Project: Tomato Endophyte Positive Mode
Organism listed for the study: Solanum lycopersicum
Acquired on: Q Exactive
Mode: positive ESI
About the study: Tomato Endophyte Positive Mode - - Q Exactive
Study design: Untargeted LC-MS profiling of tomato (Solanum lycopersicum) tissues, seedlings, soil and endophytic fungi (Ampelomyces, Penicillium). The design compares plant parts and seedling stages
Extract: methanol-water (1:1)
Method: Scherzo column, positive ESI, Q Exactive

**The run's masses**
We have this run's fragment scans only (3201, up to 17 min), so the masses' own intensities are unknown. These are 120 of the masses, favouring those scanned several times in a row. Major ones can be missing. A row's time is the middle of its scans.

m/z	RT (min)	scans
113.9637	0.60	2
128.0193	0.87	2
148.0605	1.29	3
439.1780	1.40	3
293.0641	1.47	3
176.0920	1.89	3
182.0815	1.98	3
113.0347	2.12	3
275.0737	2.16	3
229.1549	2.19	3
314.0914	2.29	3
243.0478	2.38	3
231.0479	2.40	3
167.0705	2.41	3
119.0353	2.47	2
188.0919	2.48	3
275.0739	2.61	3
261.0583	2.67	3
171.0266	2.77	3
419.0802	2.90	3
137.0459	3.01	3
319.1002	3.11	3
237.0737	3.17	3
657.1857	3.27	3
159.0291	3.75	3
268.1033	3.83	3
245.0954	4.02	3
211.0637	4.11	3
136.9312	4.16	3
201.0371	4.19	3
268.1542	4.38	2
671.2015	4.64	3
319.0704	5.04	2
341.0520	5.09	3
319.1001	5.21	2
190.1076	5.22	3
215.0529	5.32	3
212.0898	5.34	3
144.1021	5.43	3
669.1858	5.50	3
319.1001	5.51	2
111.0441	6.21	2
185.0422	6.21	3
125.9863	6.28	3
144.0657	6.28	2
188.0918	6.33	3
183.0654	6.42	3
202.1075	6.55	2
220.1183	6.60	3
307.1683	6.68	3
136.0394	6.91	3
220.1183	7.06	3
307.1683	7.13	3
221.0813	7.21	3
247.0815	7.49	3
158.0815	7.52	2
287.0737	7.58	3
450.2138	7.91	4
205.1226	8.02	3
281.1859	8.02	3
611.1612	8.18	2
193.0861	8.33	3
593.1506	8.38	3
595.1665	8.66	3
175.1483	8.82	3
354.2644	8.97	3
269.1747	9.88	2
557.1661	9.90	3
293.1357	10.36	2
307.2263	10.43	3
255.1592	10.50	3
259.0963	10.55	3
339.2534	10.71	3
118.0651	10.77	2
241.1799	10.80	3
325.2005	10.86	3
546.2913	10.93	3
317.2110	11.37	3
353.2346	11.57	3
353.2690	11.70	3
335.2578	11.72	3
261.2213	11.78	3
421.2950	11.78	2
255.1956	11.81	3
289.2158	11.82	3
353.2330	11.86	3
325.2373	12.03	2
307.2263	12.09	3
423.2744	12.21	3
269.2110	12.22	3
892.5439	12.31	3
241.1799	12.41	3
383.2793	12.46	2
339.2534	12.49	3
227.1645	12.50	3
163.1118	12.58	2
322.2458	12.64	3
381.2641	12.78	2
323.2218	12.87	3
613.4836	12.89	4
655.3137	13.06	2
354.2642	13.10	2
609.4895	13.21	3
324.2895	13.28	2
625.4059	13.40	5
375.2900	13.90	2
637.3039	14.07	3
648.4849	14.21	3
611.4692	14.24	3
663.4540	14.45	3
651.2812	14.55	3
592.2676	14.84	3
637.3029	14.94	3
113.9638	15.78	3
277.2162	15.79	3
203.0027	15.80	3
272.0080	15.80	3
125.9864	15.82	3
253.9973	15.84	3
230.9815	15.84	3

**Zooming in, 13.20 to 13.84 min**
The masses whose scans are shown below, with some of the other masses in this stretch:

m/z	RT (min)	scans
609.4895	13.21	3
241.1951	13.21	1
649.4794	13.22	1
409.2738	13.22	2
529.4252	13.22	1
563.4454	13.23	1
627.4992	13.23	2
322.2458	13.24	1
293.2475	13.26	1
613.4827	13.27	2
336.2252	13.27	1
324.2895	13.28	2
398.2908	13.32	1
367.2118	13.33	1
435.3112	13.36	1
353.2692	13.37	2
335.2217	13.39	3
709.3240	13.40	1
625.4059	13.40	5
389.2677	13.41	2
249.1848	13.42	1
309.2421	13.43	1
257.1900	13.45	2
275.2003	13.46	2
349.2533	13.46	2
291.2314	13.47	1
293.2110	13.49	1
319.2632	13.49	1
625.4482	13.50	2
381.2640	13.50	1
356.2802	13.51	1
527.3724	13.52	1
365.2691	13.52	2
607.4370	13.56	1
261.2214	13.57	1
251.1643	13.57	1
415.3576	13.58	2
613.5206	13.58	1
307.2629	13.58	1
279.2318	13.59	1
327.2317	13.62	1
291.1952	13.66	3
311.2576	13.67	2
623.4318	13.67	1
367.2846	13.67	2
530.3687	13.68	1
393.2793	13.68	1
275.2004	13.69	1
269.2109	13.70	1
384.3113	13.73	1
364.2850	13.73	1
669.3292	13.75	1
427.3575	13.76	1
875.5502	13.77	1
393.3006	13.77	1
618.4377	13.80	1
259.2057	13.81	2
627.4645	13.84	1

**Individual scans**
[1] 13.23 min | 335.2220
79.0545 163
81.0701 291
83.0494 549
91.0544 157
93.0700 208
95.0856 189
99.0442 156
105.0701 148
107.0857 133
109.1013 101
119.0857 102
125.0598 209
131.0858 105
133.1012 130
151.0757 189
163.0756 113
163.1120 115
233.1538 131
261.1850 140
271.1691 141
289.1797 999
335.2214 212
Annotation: Composition C20H31O4+; not identified further. May be an in-source fragment. Estimated probability 1.00.
Assigned peaks: 335.2214 precursor | 289.1797 C18H25O3+ (C2H6O lost) | 271.1691 C18H23O2+ | 261.1850 C17H25O2+ (C3H6O2 lost) | 233.1538 C15H21O2+ | 163.1120 C11H15O+ | 163.0756 C10H11O2+ | 151.0757 C9H11O2+ | 133.1012 C10H13+ | 131.0858 C10H11+ | 125.0598 C7H9O2+ | 119.0857 C9H11+ | 109.1013 C8H13+ | 107.0857 C8H11+ | 105.0701 C8H9+ | 99.0442 C5H7O2+ | 95.0856 C7H11+ | 93.0700 C7H9+ | 91.0544 C7H7+ | 83.0494 C5H7O+ | 81.0701 C6H9+ | 79.0545 C6H7+

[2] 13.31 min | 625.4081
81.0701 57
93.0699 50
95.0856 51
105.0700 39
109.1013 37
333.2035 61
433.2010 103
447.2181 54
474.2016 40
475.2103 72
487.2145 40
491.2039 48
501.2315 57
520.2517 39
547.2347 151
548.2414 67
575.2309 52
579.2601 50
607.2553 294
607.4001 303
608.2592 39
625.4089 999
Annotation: Mass differences fit H2O to 607.4001. Low-mass fragments fit 109.1013 C8H13+, 105.0700 C8H9+, 95.0856 C7H11+, 93.0699 C7H9+, 81.0701 C6H9+.

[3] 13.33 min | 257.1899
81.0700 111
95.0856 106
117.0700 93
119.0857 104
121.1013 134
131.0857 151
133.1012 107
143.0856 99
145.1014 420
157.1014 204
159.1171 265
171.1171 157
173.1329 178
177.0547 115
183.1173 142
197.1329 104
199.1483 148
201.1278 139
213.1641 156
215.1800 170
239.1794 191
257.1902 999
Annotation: Composition C18H25O+; not identified further. Estimated probability 1.00.
Assigned peaks: 257.1902 precursor | 239.1794 C18H23+ (H2O lost) | 215.1800 C16H23+ (C2H2O lost) | 213.1641 C16H21+ (C2H4O lost) | 201.1278 C14H17O+ (C4H8 lost) | 199.1483 C15H19+ (C3H6O lost) | 197.1329 C15H17+ (C3H8O lost) | 183.1173 C14H15+ (C4H10O lost) | 173.1329 C13H17+ (C5H8O lost) | 171.1171 C13H15+ (C5H10O lost) | 159.1171 C12H15+ (C6H10O lost) | 157.1014 C12H13+ | 145.1014 C11H13+ | 143.0856 C11H11+ | 133.1012 C10H13+ | 131.0857 C10H11+ | 119.0857 C9H11+ | 117.0700 C9H9+ | 95.0856 C7H11+ | 81.0700 C6H9+

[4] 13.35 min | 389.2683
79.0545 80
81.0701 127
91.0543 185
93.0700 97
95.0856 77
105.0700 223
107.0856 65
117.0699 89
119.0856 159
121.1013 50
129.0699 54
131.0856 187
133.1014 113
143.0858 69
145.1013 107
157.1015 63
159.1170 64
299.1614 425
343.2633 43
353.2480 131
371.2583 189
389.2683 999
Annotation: Mass differences fit H2O to 371.2583, 2 H2O to 353.2480, CH2O2 to 343.2633. Low-mass fragments fit 159.1170 C12H15+, 157.1015 C12H13+, 145.1013 C11H13+, 143.0858 C11H11+, 133.1014 C10H13+, 131.0856 C10H11+, 129.0699 C10H9+, 119.0856 C9H11+, 117.0699 C9H9+, 107.0856 C8H11+, 105.0700 C8H9+, 95.0856 C7H11+, 93.0700 C7H9+, 91.0543 C7H7+, 81.0701 C6H9+, 79.0545 C6H7+.

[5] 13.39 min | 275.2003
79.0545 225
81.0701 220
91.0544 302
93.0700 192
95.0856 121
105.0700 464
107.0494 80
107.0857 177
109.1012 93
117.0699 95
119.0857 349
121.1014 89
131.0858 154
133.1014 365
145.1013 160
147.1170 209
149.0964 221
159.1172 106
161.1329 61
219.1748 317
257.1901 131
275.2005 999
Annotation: Composition C18H27O2+; not identified further. Estimated probability 1.00.
Assigned peaks: 275.2005 precursor | 257.1901 C18H25O+ (H2O lost) | 219.1748 C15H23O+ (C3H4O lost) | 161.1329 C12H17+ | 159.1172 C12H15+ | 149.0964 C10H13O+ | 147.1170 C11H15+ | 145.1013 C11H13+ | 133.1014 C10H13+ | 131.0858 C10H11+ | 119.0857 C9H11+ | 117.0699 C9H9+ | 109.1012 C8H13+ | 107.0857 C8H11+ | 107.0494 C7H7O+ | 105.0700 C8H9+ | 95.0856 C7H11+ | 93.0700 C7H9+ | 91.0544 C7H7+ | 81.0701 C6H9+ | 79.0545 C6H7+

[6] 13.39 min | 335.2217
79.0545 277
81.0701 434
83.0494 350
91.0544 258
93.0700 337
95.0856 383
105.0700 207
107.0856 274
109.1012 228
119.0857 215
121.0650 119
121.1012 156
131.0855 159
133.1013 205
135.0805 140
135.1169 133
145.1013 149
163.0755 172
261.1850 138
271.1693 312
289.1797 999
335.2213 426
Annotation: Composition C20H31O4+; not identified further. Estimated probability 1.00.
Assigned peaks: 335.2213 precursor | 289.1797 C18H25O3+ (C2H6O lost) | 271.1693 C18H23O2+ | 261.1850 C17H25O2+ (C3H6O2 lost) | 163.0755 C10H11O2+ | 145.1013 C11H13+ | 135.1169 C10H15+ | 135.0805 C9H11O+ | 133.1013 C10H13+ | 131.0855 C10H11+ | 121.0650 C8H9O+ | 119.0857 C9H11+ | 109.1012 C8H13+ | 107.0856 C8H11+ | 105.0700 C8H9+ | 95.0856 C7H11+ | 93.0700 C7H9+ | 91.0544 C7H7+ | 83.0494 C5H7O+ | 81.0701 C6H9+ | 79.0545 C6H7+

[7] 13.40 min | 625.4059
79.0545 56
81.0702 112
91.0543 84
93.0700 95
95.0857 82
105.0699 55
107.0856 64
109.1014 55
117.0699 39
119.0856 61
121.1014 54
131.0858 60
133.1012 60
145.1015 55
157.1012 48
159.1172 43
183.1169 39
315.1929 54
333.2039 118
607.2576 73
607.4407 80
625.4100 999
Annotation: Low-mass fragments fit 159.1172 C12H15+, 157.1012 C12H13+, 145.1015 C11H13+, 133.1012 C10H13+, 131.0858 C10H11+, 119.0856 C9H11+, 117.0699 C9H9+, 109.1014 C8H13+, 107.0856 C8H11+, 105.0699 C8H9+, 95.0857 C7H11+, 93.0700 C7H9+, 91.0543 C7H7+, 81.0702 C6H9+, 79.0545 C6H7+. Formula candidates: C33H57N2O9+, score 0.25.

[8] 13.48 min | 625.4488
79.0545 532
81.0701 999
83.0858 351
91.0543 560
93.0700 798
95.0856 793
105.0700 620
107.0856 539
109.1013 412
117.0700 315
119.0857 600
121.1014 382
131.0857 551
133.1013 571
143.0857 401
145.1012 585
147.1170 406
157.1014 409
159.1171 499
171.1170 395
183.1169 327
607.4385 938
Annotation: Ion formula probably C39H61O6+. Estimated probability 0.81.
Assigned peaks: 607.4385 C39H59O5+ (H2O lost) | 183.1169 C14H15+ | 171.1170 C13H15+ | 159.1171 C12H15+ | 157.1014 C12H13+ | 147.1170 C11H15+ | 145.1012 C11H13+ | 143.0857 C11H11+ | 133.1013 C10H13+ | 131.0857 C10H11+ | 119.0857 C9H11+ | 117.0700 C9H9+ | 109.1013 C8H13+ | 107.0856 C8H11+ | 105.0700 C8H9+ | 95.0856 C7H11+ | 93.0700 C7H9+ | 91.0543 C7H7+ | 83.0858 C6H11+ | 81.0701 C6H9+ | 79.0545 C6H7+

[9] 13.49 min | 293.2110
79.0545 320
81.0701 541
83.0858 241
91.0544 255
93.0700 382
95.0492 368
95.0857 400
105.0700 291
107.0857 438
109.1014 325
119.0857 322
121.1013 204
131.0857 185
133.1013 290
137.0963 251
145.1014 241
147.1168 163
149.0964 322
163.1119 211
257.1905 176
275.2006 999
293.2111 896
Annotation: Composition C18H29O3+; not identified further. Estimated probability 1.00. Likely class: Fatty Acyls.
Assigned peaks: 293.2111 precursor | 275.2006 C18H27O2+ (H2O lost) | 257.1905 C18H25O+ (2 H2O lost) | 163.1119 C11H15O+ | 149.0964 C10H13O+ | 147.1168 C11H15+ | 145.1014 C11H13+ | 137.0963 C9H13O+ | 133.1013 C10H13+ | 131.0857 C10H11+ | 119.0857 C9H11+ | 109.1014 C8H13+ | 107.0857 C8H11+ | 105.0700 C8H9+ | 95.0857 C7H11+ | 95.0492 C6H7O+ | 93.0700 C7H9+ | 91.0544 C7H7+ | 83.0858 C6H11+ | 81.0701 C6H9+ | 79.0545 C6H7+

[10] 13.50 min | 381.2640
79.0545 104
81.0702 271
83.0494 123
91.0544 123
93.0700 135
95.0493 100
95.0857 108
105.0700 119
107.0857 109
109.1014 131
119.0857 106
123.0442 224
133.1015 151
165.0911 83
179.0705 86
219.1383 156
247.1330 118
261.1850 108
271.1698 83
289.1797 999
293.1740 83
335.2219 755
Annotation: Composition C22H37O5+; not identified further. Estimated probability 0.98.
Assigned peaks: 335.2219 C20H31O4+ (C2H6O lost) | 293.1740 C17H25O4+ (C5H12O lost) | 261.1850 C17H25O2+ | 219.1383 C14H19O2+ | 179.0705 C10H11O3+ | 165.0911 C10H13O2+ | 133.1015 C10H13+ | 123.0442 C7H7O2+ | 119.0857 C9H11+ | 109.1014 C8H13+ | 107.0857 C8H11+ | 105.0700 C8H9+ | 95.0857 C7H11+ | 95.0493 C6H7O+ | 93.0700 C7H9+ | 91.0544 C7H7+ | 83.0494 C5H7O+ | 81.0702 C6H9+ | 79.0545 C6H7+

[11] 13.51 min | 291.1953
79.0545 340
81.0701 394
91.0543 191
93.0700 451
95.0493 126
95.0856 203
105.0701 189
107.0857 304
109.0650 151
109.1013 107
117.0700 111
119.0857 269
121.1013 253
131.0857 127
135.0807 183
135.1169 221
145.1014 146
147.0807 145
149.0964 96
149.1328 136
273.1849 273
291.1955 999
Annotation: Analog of 8-[3-oxo-2-[(E)-pent-2-enyl]cyclopenten-1-yl]octanoic acid (CCC=CCC1=C(CCCCCCCC(=O)O)CCC1=O); mass difference -2.0157, -H2. That gives C18H26O3 ([M+H]+). Reads as two fewer hydrogens (one more ring or double bond). Treat the relationship as a lead only.
Assigned peaks: 291.1955 precursor | 273.1849 C18H25O2+ (H2O lost) | 149.1328 C11H17+ | 149.0964 C10H13O+ | 147.0807 C10H11O+ | 145.1014 C11H13+ | 135.1169 C10H15+ | 135.0807 C9H11O+ | 131.0857 C10H11+ | 119.0857 C9H11+ | 117.0700 C9H9+ | 109.1013 C8H13+ | 109.0650 C7H9O+ | 107.0857 C8H11+ | 105.0701 C8H9+ | 95.0856 C7H11+ | 95.0493 C6H7O+ | 93.0700 C7H9+ | 91.0543 C7H7+ | 81.0701 C6H9+ | 79.0545 C6H7+

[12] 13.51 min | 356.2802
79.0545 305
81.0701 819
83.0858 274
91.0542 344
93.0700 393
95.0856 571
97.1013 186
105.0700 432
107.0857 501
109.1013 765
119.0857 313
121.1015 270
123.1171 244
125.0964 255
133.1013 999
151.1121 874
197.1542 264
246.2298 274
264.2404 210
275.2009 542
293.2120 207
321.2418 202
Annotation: Likely formula C20H34O4 ([M+NH4]+, ion C20H38NO4+). Estimated probability 0.98.
Assigned peaks: 321.2418 C20H33O3+ (H2O + NH3 lost) | 293.2120 C18H29O3+ | 275.2009 C18H27O2+ | 197.1542 C12H21O2+ | 151.1121 C10H15O+ | 133.1013 C10H13+ | 125.0964 C8H13O+ | 123.1171 C9H15+ | 119.0857 C9H11+ | 109.1013 C8H13+ | 107.0857 C8H11+ | 105.0700 C8H9+ | 97.1013 C7H13+ | 95.0856 C7H11+ | 93.0700 C7H9+ | 91.0542 C7H7+ | 83.0858 C6H11+ | 81.0701 C6H9+ | 79.0545 C6H7+

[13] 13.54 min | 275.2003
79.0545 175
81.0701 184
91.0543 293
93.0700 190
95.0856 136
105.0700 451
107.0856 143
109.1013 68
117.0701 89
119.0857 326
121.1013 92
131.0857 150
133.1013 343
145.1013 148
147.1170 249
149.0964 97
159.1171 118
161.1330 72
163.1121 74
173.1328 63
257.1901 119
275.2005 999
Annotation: Composition C18H27O2+; not identified further. Estimated probability 1.00. Likely class: Fatty Acyls.
Assigned peaks: 275.2005 precursor | 257.1901 C18H25O+ (H2O lost) | 173.1328 C13H17+ | 163.1121 C11H15O+ | 161.1330 C12H17+ | 159.1171 C12H15+ | 149.0964 C10H13O+ | 147.1170 C11H15+ | 145.1013 C11H13+ | 133.1013 C10H13+ | 131.0857 C10H11+ | 119.0857 C9H11+ | 117.0701 C9H9+ | 109.1013 C8H13+ | 107.0856 C8H11+ | 105.0700 C8H9+ | 95.0856 C7H11+ | 93.0700 C7H9+ | 91.0543 C7H7+ | 81.0701 C6H9+ | 79.0545 C6H7+

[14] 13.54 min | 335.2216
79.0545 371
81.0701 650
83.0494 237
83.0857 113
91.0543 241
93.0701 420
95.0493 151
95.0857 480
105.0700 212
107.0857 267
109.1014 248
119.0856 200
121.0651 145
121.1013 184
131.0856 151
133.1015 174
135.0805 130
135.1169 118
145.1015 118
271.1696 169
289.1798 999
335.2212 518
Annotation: Composition C20H31O4+; not identified further. Estimated probability 0.99.
Assigned peaks: 335.2212 precursor | 289.1798 C18H25O3+ (C2H6O lost) | 271.1696 C18H23O2+ | 145.1015 C11H13+ | 135.1169 C10H15+ | 135.0805 C9H11O+ | 133.1015 C10H13+ | 131.0856 C10H11+ | 121.0651 C8H9O+ | 119.0856 C9H11+ | 109.1014 C8H13+ | 107.0857 C8H11+ | 105.0700 C8H9+ | 95.0857 C7H11+ | 95.0493 C6H7O+ | 93.0701 C7H9+ | 91.0543 C7H7+ | 83.0857 C6H11+ | 83.0494 C5H7O+ | 81.0701 C6H9+ | 79.0545 C6H7+

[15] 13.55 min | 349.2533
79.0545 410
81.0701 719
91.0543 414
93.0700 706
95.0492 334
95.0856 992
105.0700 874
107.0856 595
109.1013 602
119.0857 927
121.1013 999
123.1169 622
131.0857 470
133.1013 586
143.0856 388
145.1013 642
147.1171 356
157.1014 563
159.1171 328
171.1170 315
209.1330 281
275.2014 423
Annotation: Composition C25H33O+; not identified further. Estimated probability 0.91.
Assigned peaks: 209.1330 C16H17+ | 171.1170 C13H15+ | 159.1171 C12H15+ | 157.1014 C12H13+ | 147.1171 C11H15+ | 145.1013 C11H13+ | 143.0856 C11H11+ | 133.1013 C10H13+ | 131.0857 C10H11+ | 123.1169 C9H15+ | 119.0857 C9H11+ | 109.1013 C8H13+ | 107.0856 C8H11+ | 105.0700 C8H9+ | 95.0856 C7H11+ | 95.0492 C6H7O+ | 93.0700 C7H9+ | 91.0543 C7H7+ | 81.0701 C6H9+ | 79.0545 C6H7+
Possible structures (probability): CC(C=O)=CC=CC=C(C)C=CC=C(C)C=CC1C(C)=CC(O)CC1(C)C as [M+H-H2O]+ 0.09 | CC(C=O)=CC=CC=C(C)C=CC=C(C)C=CC1C(C)=CC=CC1(C)C as [M+H]+ (in silico) 0.04 | CC(C)=CC=CC(C)=CC=CC(C)=CC=CC=C(C)C=CC=C(C)C=O as [M+H]+ (in silico) 0.03 | none of these 0.84

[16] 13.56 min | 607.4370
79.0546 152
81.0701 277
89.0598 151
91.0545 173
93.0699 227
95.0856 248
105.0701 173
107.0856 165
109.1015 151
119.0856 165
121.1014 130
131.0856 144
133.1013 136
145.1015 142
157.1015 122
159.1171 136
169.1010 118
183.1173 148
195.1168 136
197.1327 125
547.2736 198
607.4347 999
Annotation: Ion formula probably C39H59O5+. Estimated probability 0.57.
Assigned peaks: 607.4347 precursor | 197.1327 C15H17+ | 195.1168 C15H15+ | 183.1173 C14H15+ | 169.1010 C13H13+ | 159.1171 C12H15+ | 157.1015 C12H13+ | 145.1015 C11H13+ | 133.1013 C10H13+ | 131.0856 C10H11+ | 119.0856 C9H11+ | 109.1015 C8H13+ | 107.0856 C8H11+ | 105.0701 C8H9+ | 95.0856 C7H11+ | 93.0699 C7H9+ | 91.0545 C7H7+ | 81.0701 C6H9+ | 79.0546 C6H7+

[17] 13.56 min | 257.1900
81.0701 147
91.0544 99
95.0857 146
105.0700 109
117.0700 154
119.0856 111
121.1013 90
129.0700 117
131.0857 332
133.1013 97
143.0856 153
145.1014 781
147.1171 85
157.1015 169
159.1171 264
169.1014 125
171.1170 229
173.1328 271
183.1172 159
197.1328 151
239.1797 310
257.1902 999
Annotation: Composition C18H25O+; not identified further. Estimated probability 1.00.
Assigned peaks: 257.1902 precursor | 239.1797 C18H23+ (H2O lost) | 197.1328 C15H17+ (C3H8O lost) | 183.1172 C14H15+ (C4H10O lost) | 173.1328 C13H17+ (C5H8O lost) | 171.1170 C13H15+ (C5H10O lost) | 169.1014 C13H13+ (C5H12O lost) | 159.1171 C12H15+ (C6H10O lost) | 157.1015 C12H13+ | 147.1171 C11H15+ | 145.1014 C11H13+ | 143.0856 C11H11+ | 133.1013 C10H13+ | 131.0857 C10H11+ | 129.0700 C10H9+ | 119.0856 C9H11+ | 117.0700 C9H9+ | 105.0700 C8H9+ | 95.0857 C7H11+ | 91.0544 C7H7+ | 81.0701 C6H9+

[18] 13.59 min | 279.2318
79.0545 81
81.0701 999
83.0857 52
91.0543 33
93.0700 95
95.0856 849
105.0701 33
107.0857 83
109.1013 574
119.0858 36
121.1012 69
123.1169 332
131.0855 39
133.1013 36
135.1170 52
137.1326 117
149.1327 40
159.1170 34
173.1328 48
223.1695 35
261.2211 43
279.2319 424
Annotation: C18H30O2, seen as [M+H]+: FA 18:3. Compound class: fatty acid.
Assigned peaks: 279.2319 precursor | 261.2211 C18H29O+ (H2O lost) | 223.1695 C14H23O2+ (C4H8 lost) | 149.1327 C11H17+ | 137.1326 C10H17+ | 135.1170 C10H15+ | 133.1013 C10H13+ | 131.0855 C10H11+ | 123.1169 C9H15+ | 119.0858 C9H11+ | 109.1013 C8H13+ | 107.0857 C8H11+ | 105.0701 C8H9+ | 95.0856 C7H11+ | 93.0700 C7H9+ | 91.0543 C7H7+ | 83.0857 C6H11+ | 81.0701 C6H9+ | 79.0545 C6H7+

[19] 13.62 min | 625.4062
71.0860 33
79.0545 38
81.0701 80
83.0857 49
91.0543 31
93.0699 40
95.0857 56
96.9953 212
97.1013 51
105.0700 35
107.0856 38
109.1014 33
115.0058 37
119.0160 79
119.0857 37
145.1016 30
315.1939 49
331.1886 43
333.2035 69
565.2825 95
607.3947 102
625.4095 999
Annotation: Ion formula probably C36H58NaO7+. Another ion of the same compound would help confirm this. Estimated probability 0.69.
Assigned peaks: 625.4095 precursor | 333.2035 C18H30NaO4+ | 331.1886 C18H28NaO4+ | 315.1939 C18H28NaO3+ | 145.1016 C11H13+ | 119.0857 C9H11+ | 109.1014 C8H13+ | 107.0856 C8H11+ | 105.0700 C8H9+ | 97.1013 C7H13+ | 95.0857 C7H11+ | 93.0699 C7H9+ | 91.0543 C7H7+ | 83.0857 C6H11+ | 81.0701 C6H9+ | 79.0545 C6H7+ | 71.0860 C5H11+

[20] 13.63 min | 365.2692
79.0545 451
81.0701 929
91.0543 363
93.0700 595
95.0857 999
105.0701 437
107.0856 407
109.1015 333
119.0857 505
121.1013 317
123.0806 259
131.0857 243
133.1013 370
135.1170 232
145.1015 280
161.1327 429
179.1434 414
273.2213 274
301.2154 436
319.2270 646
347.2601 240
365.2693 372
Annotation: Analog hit: alprostadil | CCCCCC(O)C=CC1C(O)CC(=O)C1CCCCCCC(=O)O | [M+H-H2O]+ | delta +28.0313 | +C2H4. That gives C22H37O4+. Treat the relationship as a lead only.
Assigned peaks: 365.2693 precursor | 347.2601 C22H35O3+ (H2O lost) | 319.2270 C20H31O3+ (C2H6O lost) | 301.2154 C20H29O2+ | 273.2213 C19H29O+ (C3H8O3 lost) | 161.1327 C12H17+ | 145.1015 C11H13+ | 135.1170 C10H15+ | 133.1013 C10H13+ | 131.0857 C10H11+ | 123.0806 C8H11O+ | 119.0857 C9H11+ | 109.1015 C8H13+ | 107.0856 C8H11+ | 105.0701 C8H9+ | 95.0857 C7H11+ | 93.0700 C7H9+ | 91.0543 C7H7+ | 81.0701 C6H9+ | 79.0545 C6H7+

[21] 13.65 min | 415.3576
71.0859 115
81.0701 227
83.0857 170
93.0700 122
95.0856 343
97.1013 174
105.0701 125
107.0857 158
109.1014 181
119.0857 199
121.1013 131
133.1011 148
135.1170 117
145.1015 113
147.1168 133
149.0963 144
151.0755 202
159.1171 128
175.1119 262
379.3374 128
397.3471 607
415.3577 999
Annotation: Likely formula C28H46O2 ([M+H]+, ion C28H47O2+). Estimated probability 0.82. Likely class: Steroids and steroid derivatives.
Assigned peaks: 415.3577 precursor | 397.3471 C28H45O+ (H2O lost) | 379.3374 C28H43+ (2 H2O lost) | 175.1119 C12H15O+ | 159.1171 C12H15+ | 151.0755 C9H11O2+ | 149.0963 C10H13O+ | 147.1168 C11H15+ | 145.1015 C11H13+ | 135.1170 C10H15+ | 133.1011 C10H13+ | 119.0857 C9H11+ | 109.1014 C8H13+ | 107.0857 C8H11+ | 105.0701 C8H9+ | 97.1013 C7H13+ | 95.0856 C7H11+ | 93.0700 C7H9+ | 83.0857 C6H11+ | 81.0701 C6H9+ | 71.0859 C5H11+
Possible structures for C28H46O2 [M+H]+ (probability): 7-Ketocampesterol, CC(C)C(C)CCC(C)C1CCC2C3C(=O)C=C4CC(O)CCC4(C)C3CCC12C 0.12 | CC(C)C(C)CCC(C)C1CCC2C3C(C=O)=C4CC(O)CCC4(C)C3CCC12C 0.10 | 5a-Campestan-3,6-dion, CC(C)C(C)CCC(C)C1CCC2C3CC(=O)C4CC(=O)CCC4(C)C3CCC12C 0.04 | CCC(CCCC1CCC2C3C(=O)C=C4CC(O)CCC4(C)C3CCC12C)C(C)C 0.04 | CC(CCCC(C)(C)C)C1CCC2C3C(=O)C=C4CC(O)CCC4(C)C3CCC12C 0.03 | none of these 0.67

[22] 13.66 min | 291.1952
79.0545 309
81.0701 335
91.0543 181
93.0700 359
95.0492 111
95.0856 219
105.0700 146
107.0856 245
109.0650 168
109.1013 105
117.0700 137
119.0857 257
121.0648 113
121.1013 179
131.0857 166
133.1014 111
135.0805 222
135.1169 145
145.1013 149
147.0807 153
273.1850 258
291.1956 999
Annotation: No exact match. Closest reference: FA 18:4+1O, CCC=CCC1C(=O)C=CC1CCCCCCCC(=O)O ([M+H-H2O]+ 275.2006), shifted by +15.9949 (+O). Ion formula C18H27O3+. Most simply an extra oxygen (hydroxylated or oxidized form), position undetermined. The scaffold is a hypothesis.
Assigned peaks: 291.1956 precursor | 273.1850 C18H25O2+ (H2O lost) | 147.0807 C10H11O+ | 145.1013 C11H13+ | 135.1169 C10H15+ | 135.0805 C9H11O+ | 133.1014 C10H13+ | 131.0857 C10H11+ | 121.0648 C8H9O+ | 119.0857 C9H11+ | 117.0700 C9H9+ | 109.1013 C8H13+ | 109.0650 C7H9O+ | 107.0856 C8H11+ | 105.0700 C8H9+ | 95.0856 C7H11+ | 95.0492 C6H7O+ | 93.0700 C7H9+ | 91.0543 C7H7+ | 81.0701 C6H9+ | 79.0545 C6H7+

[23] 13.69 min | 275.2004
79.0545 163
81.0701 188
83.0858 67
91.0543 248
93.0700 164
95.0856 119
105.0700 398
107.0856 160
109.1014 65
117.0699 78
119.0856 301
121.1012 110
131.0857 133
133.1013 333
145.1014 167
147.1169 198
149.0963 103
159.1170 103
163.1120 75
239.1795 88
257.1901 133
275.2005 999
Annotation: Composition C18H27O2+; not identified further. Estimated probability 1.00. Likely class: Fatty Acyls. May be an in-source fragment.
Assigned peaks: 275.2005 precursor | 257.1901 C18H25O+ (H2O lost) | 239.1795 C18H23+ (2 H2O lost) | 163.1120 C11H15O+ | 159.1170 C12H15+ | 149.0963 C10H13O+ | 147.1169 C11H15+ | 145.1014 C11H13+ | 133.1013 C10H13+ | 131.0857 C10H11+ | 119.0856 C9H11+ | 117.0699 C9H9+ | 109.1014 C8H13+ | 107.0856 C8H11+ | 105.0700 C8H9+ | 95.0856 C7H11+ | 93.0700 C7H9+ | 91.0543 C7H7+ | 83.0858 C6H11+ | 81.0701 C6H9+ | 79.0545 C6H7+

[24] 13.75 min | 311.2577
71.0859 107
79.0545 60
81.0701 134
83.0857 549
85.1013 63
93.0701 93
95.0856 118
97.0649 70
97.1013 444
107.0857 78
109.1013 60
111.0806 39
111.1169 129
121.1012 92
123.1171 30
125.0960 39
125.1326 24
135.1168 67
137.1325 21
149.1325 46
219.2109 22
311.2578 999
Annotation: Composition C19H35O3+; not identified further. Estimated probability 1.00. Likely class: Glycerolipids.
Assigned peaks: 311.2578 precursor | 219.2109 C16H27+ (C3H8O3 lost) | 149.1325 C11H17+ | 135.1168 C10H15+ | 125.1326 C9H17+ | 125.0960 C8H13O+ | 123.1171 C9H15+ | 111.1169 C8H15+ | 111.0806 C7H11O+ | 109.1013 C8H13+ | 107.0857 C8H11+ | 97.1013 C7H13+ | 97.0649 C6H9O+ | 95.0856 C7H11+ | 93.0701 C7H9+ | 85.1013 C6H13+ | 83.0857 C6H11+ | 81.0701 C6H9+ | 79.0545 C6H7+ | 71.0859 C5H11+

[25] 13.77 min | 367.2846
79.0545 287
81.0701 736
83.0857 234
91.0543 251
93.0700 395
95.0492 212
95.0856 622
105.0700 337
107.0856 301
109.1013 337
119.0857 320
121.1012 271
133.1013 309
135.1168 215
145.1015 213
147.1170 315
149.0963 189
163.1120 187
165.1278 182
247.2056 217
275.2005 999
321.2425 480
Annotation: Likely formula C22H38O4 ([M+H]+, ion C22H39O4+). Estimated probability 0.75.
Assigned peaks: 321.2425 C20H33O3+ (C2H6O lost) | 247.2056 C17H27O+ | 165.1278 C11H17O+ | 163.1120 C11H15O+ | 149.0963 C10H13O+ | 147.1170 C11H15+ | 145.1015 C11H13+ | 135.1168 C10H15+ | 133.1013 C10H13+ | 119.0857 C9H11+ | 109.1013 C8H13+ | 107.0856 C8H11+ | 105.0700 C8H9+ | 95.0856 C7H11+ | 95.0492 C6H7O+ | 93.0700 C7H9+ | 91.0543 C7H7+ | 83.0857 C6H11+ | 81.0701 C6H9+ | 79.0545 C6H7+

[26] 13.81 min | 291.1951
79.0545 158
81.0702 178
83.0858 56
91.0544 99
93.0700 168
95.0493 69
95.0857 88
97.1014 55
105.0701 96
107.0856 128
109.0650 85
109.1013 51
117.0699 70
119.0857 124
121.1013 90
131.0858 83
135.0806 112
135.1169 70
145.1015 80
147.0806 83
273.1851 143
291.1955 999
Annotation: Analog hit: 8-[3-oxo-2-[(E)-pent-2-enyl]cyclopenten-1-yl]octanoic acid | CCC=CCC1=C(CCCCCCCC(=O)O)CCC1=O | [M+H]+ | delta -2.0157 | -H2. Likely C18H26O3, observed as [M+H]+. Reads as two fewer hydrogens (one more ring or double bond). The formula is firmer than the structure.
Assigned peaks: 291.1955 precursor | 273.1851 C18H25O2+ (H2O lost) | 147.0806 C10H11O+ | 145.1015 C11H13+ | 135.1169 C10H15+ | 135.0806 C9H11O+ | 131.0858 C10H11+ | 119.0857 C9H11+ | 117.0699 C9H9+ | 109.1013 C8H13+ | 109.0650 C7H9O+ | 107.0856 C8H11+ | 105.0701 C8H9+ | 95.0857 C7H11+ | 95.0493 C6H7O+ | 93.0700 C7H9+ | 91.0544 C7H7+ | 81.0702 C6H9+ | 79.0545 C6H7+

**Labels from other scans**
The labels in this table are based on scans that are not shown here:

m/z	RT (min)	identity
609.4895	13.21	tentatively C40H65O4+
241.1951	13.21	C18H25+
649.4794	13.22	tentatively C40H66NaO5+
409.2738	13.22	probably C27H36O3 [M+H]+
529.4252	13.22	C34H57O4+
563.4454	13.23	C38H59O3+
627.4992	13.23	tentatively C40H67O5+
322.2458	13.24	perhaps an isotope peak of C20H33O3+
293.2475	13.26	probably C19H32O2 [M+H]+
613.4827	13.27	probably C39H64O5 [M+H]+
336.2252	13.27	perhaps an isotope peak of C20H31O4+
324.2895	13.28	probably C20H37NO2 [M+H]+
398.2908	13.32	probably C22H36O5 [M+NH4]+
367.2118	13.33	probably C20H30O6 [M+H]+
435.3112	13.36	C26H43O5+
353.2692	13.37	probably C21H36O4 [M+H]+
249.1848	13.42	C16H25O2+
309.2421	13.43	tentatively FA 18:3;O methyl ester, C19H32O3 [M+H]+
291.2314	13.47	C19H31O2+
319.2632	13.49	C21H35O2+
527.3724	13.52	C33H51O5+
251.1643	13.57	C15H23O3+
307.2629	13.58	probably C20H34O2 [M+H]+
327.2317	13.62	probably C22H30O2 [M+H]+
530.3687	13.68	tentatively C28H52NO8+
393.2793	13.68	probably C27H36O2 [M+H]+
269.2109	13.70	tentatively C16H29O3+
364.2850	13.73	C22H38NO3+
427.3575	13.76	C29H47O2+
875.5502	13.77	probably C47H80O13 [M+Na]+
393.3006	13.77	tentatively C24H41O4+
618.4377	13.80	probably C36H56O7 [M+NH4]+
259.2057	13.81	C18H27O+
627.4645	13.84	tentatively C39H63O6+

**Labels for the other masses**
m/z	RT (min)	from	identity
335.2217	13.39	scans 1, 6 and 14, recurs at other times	C20H31O4+ (perhaps background, or a peak's tail)
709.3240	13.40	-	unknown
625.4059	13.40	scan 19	tentatively C36H58NaO7+
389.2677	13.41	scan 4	unknown
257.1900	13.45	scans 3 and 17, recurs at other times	C18H25O+ (perhaps background, or a peak's tail)
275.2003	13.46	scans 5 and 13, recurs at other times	C18H27O2+ (perhaps background, or a peak's tail)
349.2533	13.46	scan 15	C25H33O+
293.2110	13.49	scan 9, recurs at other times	C18H29O3+ (perhaps background, or a peak's tail)
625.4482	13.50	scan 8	tentatively C39H61O6+
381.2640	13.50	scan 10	C22H37O5+
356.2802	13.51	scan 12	probably C20H34O4 [M+NH4]+
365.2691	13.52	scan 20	C22H37O4+
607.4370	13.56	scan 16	tentatively C39H59O5+
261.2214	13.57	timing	probably [M+H-H2O]+ of the molecule that gives 279.2318 (putatively FA 18:3)
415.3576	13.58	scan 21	probably C28H46O2 [M+H]+
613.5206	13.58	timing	probably [2M+H]+ of the molecule that gives 307.2629 (C20H34O2)
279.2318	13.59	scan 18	putatively FA 18:3, C18H30O2 [M+H]+
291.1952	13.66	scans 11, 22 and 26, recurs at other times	probably C18H26O3 [M+H]+ (perhaps background, or a peak's tail)
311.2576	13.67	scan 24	C19H35O3+
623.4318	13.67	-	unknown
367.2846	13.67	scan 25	probably C22H38O4 [M+H]+
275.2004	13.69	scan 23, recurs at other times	C18H27O2+ (perhaps background, or a peak's tail)
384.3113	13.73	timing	probably [M+NH4]+ of the molecule that gives 367.2846 (C22H38O4)
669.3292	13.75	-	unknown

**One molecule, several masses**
- At 13.58 min, 2 masses probably come from one molecule, C20H34O2: 307.2629 [M+H]+ and 613.5206 [2M+H]+.
- At 13.59 min, 2 masses probably come from one molecule, putatively FA 18:3 (C18H30O2): 279.2318 [M+H]+ and 261.2214 [M+H-H2O]+.
- At 13.67 min, 2 masses probably come from one molecule, C22H38O4: 367.2846 [M+H]+ and 384.3113 [M+NH4]+.